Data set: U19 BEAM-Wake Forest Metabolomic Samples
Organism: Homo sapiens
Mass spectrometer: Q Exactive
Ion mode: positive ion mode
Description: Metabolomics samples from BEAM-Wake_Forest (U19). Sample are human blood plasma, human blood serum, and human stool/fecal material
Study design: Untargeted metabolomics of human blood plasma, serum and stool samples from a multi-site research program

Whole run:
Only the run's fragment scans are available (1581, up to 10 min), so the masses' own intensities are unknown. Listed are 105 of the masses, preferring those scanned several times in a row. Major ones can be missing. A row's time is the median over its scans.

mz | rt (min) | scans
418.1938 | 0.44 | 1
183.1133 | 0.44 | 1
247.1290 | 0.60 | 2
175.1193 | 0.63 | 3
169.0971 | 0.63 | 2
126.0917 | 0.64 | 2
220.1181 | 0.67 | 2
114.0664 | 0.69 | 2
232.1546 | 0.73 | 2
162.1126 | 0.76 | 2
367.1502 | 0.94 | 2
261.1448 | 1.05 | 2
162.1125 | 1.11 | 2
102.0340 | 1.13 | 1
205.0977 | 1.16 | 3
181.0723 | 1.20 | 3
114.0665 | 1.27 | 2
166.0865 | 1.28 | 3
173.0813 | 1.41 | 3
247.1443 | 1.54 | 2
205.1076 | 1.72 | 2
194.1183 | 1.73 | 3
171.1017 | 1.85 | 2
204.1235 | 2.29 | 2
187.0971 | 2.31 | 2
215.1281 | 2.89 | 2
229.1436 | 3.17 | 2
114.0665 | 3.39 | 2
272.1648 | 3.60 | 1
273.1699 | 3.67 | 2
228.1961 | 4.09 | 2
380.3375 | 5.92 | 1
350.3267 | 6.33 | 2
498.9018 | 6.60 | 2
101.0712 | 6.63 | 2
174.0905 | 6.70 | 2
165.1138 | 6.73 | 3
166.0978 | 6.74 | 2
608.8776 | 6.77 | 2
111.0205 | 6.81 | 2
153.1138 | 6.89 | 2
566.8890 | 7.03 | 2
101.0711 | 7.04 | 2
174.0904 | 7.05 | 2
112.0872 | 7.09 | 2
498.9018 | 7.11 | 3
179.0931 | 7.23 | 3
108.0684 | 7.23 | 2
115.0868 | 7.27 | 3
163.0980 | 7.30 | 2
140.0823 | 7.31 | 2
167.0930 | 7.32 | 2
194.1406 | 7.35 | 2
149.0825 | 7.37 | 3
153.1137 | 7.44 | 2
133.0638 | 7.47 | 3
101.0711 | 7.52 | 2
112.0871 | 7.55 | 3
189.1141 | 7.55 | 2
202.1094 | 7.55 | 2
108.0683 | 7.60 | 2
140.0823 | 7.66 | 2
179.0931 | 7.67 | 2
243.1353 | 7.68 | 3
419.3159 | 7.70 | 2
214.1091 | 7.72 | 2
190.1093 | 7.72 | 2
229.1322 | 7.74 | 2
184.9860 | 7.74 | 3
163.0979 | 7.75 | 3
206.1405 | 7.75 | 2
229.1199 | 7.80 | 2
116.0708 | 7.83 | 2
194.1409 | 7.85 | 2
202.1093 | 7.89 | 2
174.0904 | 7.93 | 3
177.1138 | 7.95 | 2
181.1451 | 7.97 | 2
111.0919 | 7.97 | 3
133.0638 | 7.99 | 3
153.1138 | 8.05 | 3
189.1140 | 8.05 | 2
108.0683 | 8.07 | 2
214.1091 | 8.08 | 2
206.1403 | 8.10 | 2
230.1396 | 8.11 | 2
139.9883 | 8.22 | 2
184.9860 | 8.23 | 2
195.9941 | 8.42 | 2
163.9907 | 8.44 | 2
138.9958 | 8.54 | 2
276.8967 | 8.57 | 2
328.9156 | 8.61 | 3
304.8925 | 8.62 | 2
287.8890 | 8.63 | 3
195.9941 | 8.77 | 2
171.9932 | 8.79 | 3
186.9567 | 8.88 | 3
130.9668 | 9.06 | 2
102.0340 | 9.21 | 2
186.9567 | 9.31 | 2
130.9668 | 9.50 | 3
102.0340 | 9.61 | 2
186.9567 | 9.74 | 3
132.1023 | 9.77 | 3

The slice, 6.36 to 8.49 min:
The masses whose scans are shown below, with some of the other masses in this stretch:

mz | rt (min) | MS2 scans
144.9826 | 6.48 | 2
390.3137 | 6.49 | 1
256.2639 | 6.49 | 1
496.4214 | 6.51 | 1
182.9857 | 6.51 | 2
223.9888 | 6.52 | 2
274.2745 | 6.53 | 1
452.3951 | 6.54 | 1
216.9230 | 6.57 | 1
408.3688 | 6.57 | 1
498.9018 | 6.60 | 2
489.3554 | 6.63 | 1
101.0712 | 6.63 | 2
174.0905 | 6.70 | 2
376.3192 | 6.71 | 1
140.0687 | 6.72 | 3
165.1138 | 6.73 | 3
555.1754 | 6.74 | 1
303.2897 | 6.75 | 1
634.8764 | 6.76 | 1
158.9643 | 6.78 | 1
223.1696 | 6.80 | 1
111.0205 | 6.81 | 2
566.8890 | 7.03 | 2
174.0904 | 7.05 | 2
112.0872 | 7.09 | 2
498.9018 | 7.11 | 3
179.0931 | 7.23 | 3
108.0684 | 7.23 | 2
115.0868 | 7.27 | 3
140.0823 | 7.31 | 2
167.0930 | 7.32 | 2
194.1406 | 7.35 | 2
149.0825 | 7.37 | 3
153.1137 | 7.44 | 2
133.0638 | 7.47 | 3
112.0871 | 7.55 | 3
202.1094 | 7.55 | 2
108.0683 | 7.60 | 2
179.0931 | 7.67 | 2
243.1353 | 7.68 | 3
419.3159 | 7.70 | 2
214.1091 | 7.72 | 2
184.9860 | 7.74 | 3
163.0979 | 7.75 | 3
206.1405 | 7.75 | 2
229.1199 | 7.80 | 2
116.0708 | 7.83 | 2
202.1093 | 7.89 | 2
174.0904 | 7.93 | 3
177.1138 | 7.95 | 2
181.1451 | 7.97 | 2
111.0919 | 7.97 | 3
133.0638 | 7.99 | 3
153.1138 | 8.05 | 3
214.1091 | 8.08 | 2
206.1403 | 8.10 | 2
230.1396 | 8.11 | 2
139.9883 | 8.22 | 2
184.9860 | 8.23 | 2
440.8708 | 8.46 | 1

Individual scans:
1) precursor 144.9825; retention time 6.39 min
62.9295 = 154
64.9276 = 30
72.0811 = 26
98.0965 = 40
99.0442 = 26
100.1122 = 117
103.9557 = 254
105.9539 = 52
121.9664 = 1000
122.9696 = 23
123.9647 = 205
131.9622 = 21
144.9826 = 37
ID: Reads as inorganic or metal-containing ion.

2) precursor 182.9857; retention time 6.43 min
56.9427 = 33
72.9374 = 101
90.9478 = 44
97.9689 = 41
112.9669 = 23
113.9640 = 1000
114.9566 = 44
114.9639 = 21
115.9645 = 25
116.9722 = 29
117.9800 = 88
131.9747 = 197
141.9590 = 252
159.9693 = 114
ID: Reads as inorganic or metal-containing ion.

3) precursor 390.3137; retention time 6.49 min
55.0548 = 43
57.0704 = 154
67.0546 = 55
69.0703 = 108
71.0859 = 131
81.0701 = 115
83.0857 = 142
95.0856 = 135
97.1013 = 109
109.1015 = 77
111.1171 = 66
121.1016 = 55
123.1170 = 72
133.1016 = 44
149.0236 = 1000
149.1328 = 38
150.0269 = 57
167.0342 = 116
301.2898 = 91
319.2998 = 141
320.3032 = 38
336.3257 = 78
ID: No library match. No formula scored well. Small ions: 123.1170 C9H15+, 121.1016 C9H13+, 111.1171 C8H15+, 109.1015 C8H13+, 97.1013 C7H13+, 95.0856 C7H11+, 83.0857 C6H11+, 81.0701 C6H9+, 71.0859 C5H11+, 69.0703 C5H9+, 67.0546 C5H7+, 57.0704 C4H9+.

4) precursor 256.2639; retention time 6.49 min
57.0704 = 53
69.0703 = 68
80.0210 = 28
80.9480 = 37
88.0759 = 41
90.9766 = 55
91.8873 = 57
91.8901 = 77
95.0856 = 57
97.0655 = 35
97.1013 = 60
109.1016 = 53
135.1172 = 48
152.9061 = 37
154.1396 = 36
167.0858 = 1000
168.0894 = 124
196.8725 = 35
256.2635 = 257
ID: Best ion formula, uncertain: C16H34NO+. Much of the strong signal is not assigned to this ion.

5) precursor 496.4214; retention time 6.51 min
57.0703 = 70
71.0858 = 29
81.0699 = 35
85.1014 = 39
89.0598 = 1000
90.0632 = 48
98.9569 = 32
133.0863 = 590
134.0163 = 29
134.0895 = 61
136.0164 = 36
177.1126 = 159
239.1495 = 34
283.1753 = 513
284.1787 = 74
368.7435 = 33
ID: Likely formula C26H54O7 ([M+NH4]+, ion C26H58NO7+).
Peak assignments:
- 283.1753 = C12H27O7+
- 57.0703 = C4H9+

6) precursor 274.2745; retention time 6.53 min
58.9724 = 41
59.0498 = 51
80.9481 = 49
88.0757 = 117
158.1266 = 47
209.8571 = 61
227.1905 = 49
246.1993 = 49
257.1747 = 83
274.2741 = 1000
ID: Ion formula C16H36NO2+; adduct and structure open.

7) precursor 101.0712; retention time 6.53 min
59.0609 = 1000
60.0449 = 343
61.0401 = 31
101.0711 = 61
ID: Best ion formula, uncertain: C4H9N2O+.
Peak assignments:
- 101.0711 = C4H9N2O+ precursor
- 60.0449 = C2H6NO+
- 59.0609 = C2H7N2+

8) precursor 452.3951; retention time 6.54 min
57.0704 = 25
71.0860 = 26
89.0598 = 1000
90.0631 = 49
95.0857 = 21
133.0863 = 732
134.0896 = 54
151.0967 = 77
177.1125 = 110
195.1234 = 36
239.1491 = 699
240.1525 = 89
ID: [M+NH4]+ of C24H50O6; probably CCCCCCCCCCCCCCOCCOCCOCCOCCOCCO or a near isomer.
Peak assignments:
- 239.1491 = C10H23O6+
- 151.0967 = C6H15O4+

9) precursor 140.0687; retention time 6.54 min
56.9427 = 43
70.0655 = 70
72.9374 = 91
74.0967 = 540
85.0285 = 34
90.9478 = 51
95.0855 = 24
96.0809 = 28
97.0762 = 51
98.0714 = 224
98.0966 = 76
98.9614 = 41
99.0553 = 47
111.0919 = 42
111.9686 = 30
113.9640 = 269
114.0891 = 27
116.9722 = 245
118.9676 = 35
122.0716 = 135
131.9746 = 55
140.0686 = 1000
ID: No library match. No formula scored well. Small ions: 99.0553 C4H7N2O+, 98.0714 C4H8N3+, 70.0655 C4H8N+.

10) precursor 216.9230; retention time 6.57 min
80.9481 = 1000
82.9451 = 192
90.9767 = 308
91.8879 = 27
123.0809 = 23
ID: Reads as salt cluster ion (C2O2ClF3Na3+).

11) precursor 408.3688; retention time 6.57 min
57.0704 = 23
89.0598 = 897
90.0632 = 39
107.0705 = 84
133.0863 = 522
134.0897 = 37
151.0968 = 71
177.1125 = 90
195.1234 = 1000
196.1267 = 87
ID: [M+NH4]+ of C22H46O5; a weak lead is 2-[2-[2-(2-tetradecoxyethoxy)ethoxy]ethoxy]ethanol, CCCCCCCCCCCCCCOCCOCCOCCOCCO or something close to it. Likely class: Organooxygen compounds.
Peak assignments:
- 195.1234 = C8H19O5+
- 151.0968 = C6H15O4+
- 107.0705 = C4H11O3+

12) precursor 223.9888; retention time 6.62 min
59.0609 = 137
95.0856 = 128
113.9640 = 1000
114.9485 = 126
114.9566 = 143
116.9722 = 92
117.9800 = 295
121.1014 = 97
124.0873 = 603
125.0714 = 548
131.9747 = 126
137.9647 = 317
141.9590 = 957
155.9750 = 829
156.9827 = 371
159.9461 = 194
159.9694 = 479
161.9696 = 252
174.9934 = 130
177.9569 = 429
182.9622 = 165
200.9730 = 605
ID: Reads as inorganic or metal-containing ion.

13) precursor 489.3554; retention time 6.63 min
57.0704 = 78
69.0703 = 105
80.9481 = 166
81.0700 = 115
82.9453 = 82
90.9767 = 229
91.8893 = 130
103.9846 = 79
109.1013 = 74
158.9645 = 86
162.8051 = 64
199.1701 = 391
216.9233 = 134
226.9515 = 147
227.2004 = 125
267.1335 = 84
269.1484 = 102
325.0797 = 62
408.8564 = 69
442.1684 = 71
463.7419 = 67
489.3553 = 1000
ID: Best ion formula, uncertain: C28H50NaO5+. This ion alone may not settle the call.

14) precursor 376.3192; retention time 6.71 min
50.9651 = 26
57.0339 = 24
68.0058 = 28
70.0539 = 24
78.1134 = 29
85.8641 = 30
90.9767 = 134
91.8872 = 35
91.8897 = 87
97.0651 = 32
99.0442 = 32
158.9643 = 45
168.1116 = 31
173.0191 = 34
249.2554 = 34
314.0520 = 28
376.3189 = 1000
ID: Ion formula C22H43NNaO2+; adduct and structure open. This ion alone may not settle the call.

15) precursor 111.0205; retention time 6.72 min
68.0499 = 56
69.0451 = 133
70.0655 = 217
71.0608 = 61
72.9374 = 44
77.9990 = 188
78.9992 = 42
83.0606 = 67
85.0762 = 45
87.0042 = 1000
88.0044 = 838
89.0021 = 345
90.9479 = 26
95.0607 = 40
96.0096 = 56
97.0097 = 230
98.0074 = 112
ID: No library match. No formula scored well.

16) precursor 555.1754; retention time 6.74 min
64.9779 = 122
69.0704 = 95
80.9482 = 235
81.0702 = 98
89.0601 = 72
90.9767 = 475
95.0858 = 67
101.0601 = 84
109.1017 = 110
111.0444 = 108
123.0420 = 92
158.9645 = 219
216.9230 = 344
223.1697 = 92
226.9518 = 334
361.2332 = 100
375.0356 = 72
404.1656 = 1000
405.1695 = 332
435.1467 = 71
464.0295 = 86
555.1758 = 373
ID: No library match. No formula scored well. Small ions: 111.0444 C6H7O2+, 109.1017 C8H13+, 101.0601 C5H9O2+, 95.0858 C7H11+, 89.0601 C4H9O2+, 81.0702 C6H9+, 69.0704 C5H9+.

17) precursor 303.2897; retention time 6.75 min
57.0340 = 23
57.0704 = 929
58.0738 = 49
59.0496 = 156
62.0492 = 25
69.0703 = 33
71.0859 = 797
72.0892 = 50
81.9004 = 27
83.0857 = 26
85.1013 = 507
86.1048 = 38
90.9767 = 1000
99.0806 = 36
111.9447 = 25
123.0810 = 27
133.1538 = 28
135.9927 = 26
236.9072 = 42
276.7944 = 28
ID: Ion formula C18H39O3+; adduct and structure open. Likely class: Organooxygen compounds.
Peak assignments:
- 85.1013 = C6H13+
- 71.0859 = C5H11+
- 59.0496 = C3H7O+
- 57.0704 = C4H9+

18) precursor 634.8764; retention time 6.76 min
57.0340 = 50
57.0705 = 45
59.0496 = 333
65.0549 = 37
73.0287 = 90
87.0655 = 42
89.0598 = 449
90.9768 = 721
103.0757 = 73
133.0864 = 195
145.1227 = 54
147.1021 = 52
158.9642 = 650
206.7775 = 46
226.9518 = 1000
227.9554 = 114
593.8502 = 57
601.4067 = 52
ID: Reads as salt cluster ion. This scan alone may not settle the call.

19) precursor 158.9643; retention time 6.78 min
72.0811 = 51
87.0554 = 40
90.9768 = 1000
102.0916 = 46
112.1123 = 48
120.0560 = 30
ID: Reads as salt cluster ion. This scan alone may not settle the call.

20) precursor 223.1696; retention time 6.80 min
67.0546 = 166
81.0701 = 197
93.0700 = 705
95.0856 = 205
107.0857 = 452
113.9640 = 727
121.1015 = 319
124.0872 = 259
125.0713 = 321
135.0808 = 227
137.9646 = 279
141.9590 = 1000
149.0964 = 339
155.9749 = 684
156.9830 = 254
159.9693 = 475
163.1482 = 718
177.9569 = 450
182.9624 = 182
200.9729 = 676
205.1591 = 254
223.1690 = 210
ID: Best ion formula, uncertain: C14H23O2+. Much of the strong signal is not assigned to this ion.

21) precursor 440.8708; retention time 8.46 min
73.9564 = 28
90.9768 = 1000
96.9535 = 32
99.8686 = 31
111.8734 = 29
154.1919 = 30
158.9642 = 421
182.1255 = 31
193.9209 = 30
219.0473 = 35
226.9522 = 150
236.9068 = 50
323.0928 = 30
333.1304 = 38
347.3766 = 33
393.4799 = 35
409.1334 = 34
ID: Reads as inorganic or metal-containing ion.

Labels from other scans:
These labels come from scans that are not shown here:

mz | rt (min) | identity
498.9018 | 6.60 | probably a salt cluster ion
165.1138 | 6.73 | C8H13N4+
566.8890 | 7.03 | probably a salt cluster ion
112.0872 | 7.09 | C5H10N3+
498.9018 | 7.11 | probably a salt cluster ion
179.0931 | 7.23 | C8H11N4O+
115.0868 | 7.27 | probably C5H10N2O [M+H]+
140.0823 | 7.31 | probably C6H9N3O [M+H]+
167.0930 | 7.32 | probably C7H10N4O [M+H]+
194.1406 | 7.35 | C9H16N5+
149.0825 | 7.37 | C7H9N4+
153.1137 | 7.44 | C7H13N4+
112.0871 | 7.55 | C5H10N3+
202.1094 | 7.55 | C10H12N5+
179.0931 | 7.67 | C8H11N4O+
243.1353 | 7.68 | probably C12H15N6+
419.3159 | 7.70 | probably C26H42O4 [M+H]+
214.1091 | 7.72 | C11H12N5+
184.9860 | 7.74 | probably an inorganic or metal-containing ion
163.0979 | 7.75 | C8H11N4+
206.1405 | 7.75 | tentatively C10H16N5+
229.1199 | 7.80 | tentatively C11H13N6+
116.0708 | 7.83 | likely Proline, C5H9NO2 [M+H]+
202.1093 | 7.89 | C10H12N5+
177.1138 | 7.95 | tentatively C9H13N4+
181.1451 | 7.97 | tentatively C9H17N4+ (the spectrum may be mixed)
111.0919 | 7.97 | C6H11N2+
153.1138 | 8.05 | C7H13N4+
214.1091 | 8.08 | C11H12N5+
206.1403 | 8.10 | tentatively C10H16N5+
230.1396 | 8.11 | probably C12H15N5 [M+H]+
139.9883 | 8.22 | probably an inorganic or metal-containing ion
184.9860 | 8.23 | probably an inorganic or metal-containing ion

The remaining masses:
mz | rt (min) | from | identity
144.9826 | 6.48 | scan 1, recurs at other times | probably an inorganic or metal-containing ion (perhaps background, or a peak's tail)
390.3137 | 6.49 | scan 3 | unlabelled
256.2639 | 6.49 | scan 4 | tentatively C16H34NO+ (the spectrum may be mixed)
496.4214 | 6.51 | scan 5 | probably C26H54O7 [M+NH4]+
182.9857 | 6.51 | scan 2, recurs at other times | probably an inorganic or metal-containing ion (perhaps background, or a peak's tail)
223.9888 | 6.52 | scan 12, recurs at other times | probably an inorganic or metal-containing ion (perhaps background, or a peak's tail)
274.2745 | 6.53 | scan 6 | probably C16H36NO2+
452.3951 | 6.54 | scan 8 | likely CCCCCCCCCCCCCCOCCOCCOCCOCCOCCO or an isomer, C24H50O6 [M+NH4]+, usually a lab contaminant
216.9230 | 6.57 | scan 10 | probably a salt cluster ion
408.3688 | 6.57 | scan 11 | tentatively 2-[2-[2-(2-tetradecoxyethoxy)ethoxy]ethoxy]ethanol or an isomer, C22H46O5 [M+NH4]+, usually a lab contaminant
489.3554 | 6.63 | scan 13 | tentatively C28H50NaO5+
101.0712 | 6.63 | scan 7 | tentatively C4H9N2O+
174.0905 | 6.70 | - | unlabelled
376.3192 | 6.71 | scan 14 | probably C22H43NNaO2+
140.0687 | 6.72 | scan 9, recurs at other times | unlabelled (perhaps background, or a peak's tail)
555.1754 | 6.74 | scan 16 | unlabelled
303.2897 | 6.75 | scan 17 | C18H39O3+
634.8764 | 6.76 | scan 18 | probably a salt cluster ion
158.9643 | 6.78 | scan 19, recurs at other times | probably a salt cluster ion (perhaps background, or a peak's tail)
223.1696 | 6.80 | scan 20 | tentatively C14H23O2+ (the spectrum may be mixed)
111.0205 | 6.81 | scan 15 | unlabelled
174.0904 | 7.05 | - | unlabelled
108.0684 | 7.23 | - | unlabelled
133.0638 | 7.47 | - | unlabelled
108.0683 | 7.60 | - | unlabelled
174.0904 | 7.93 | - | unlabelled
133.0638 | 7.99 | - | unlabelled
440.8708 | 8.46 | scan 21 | probably an inorganic or metal-containing ion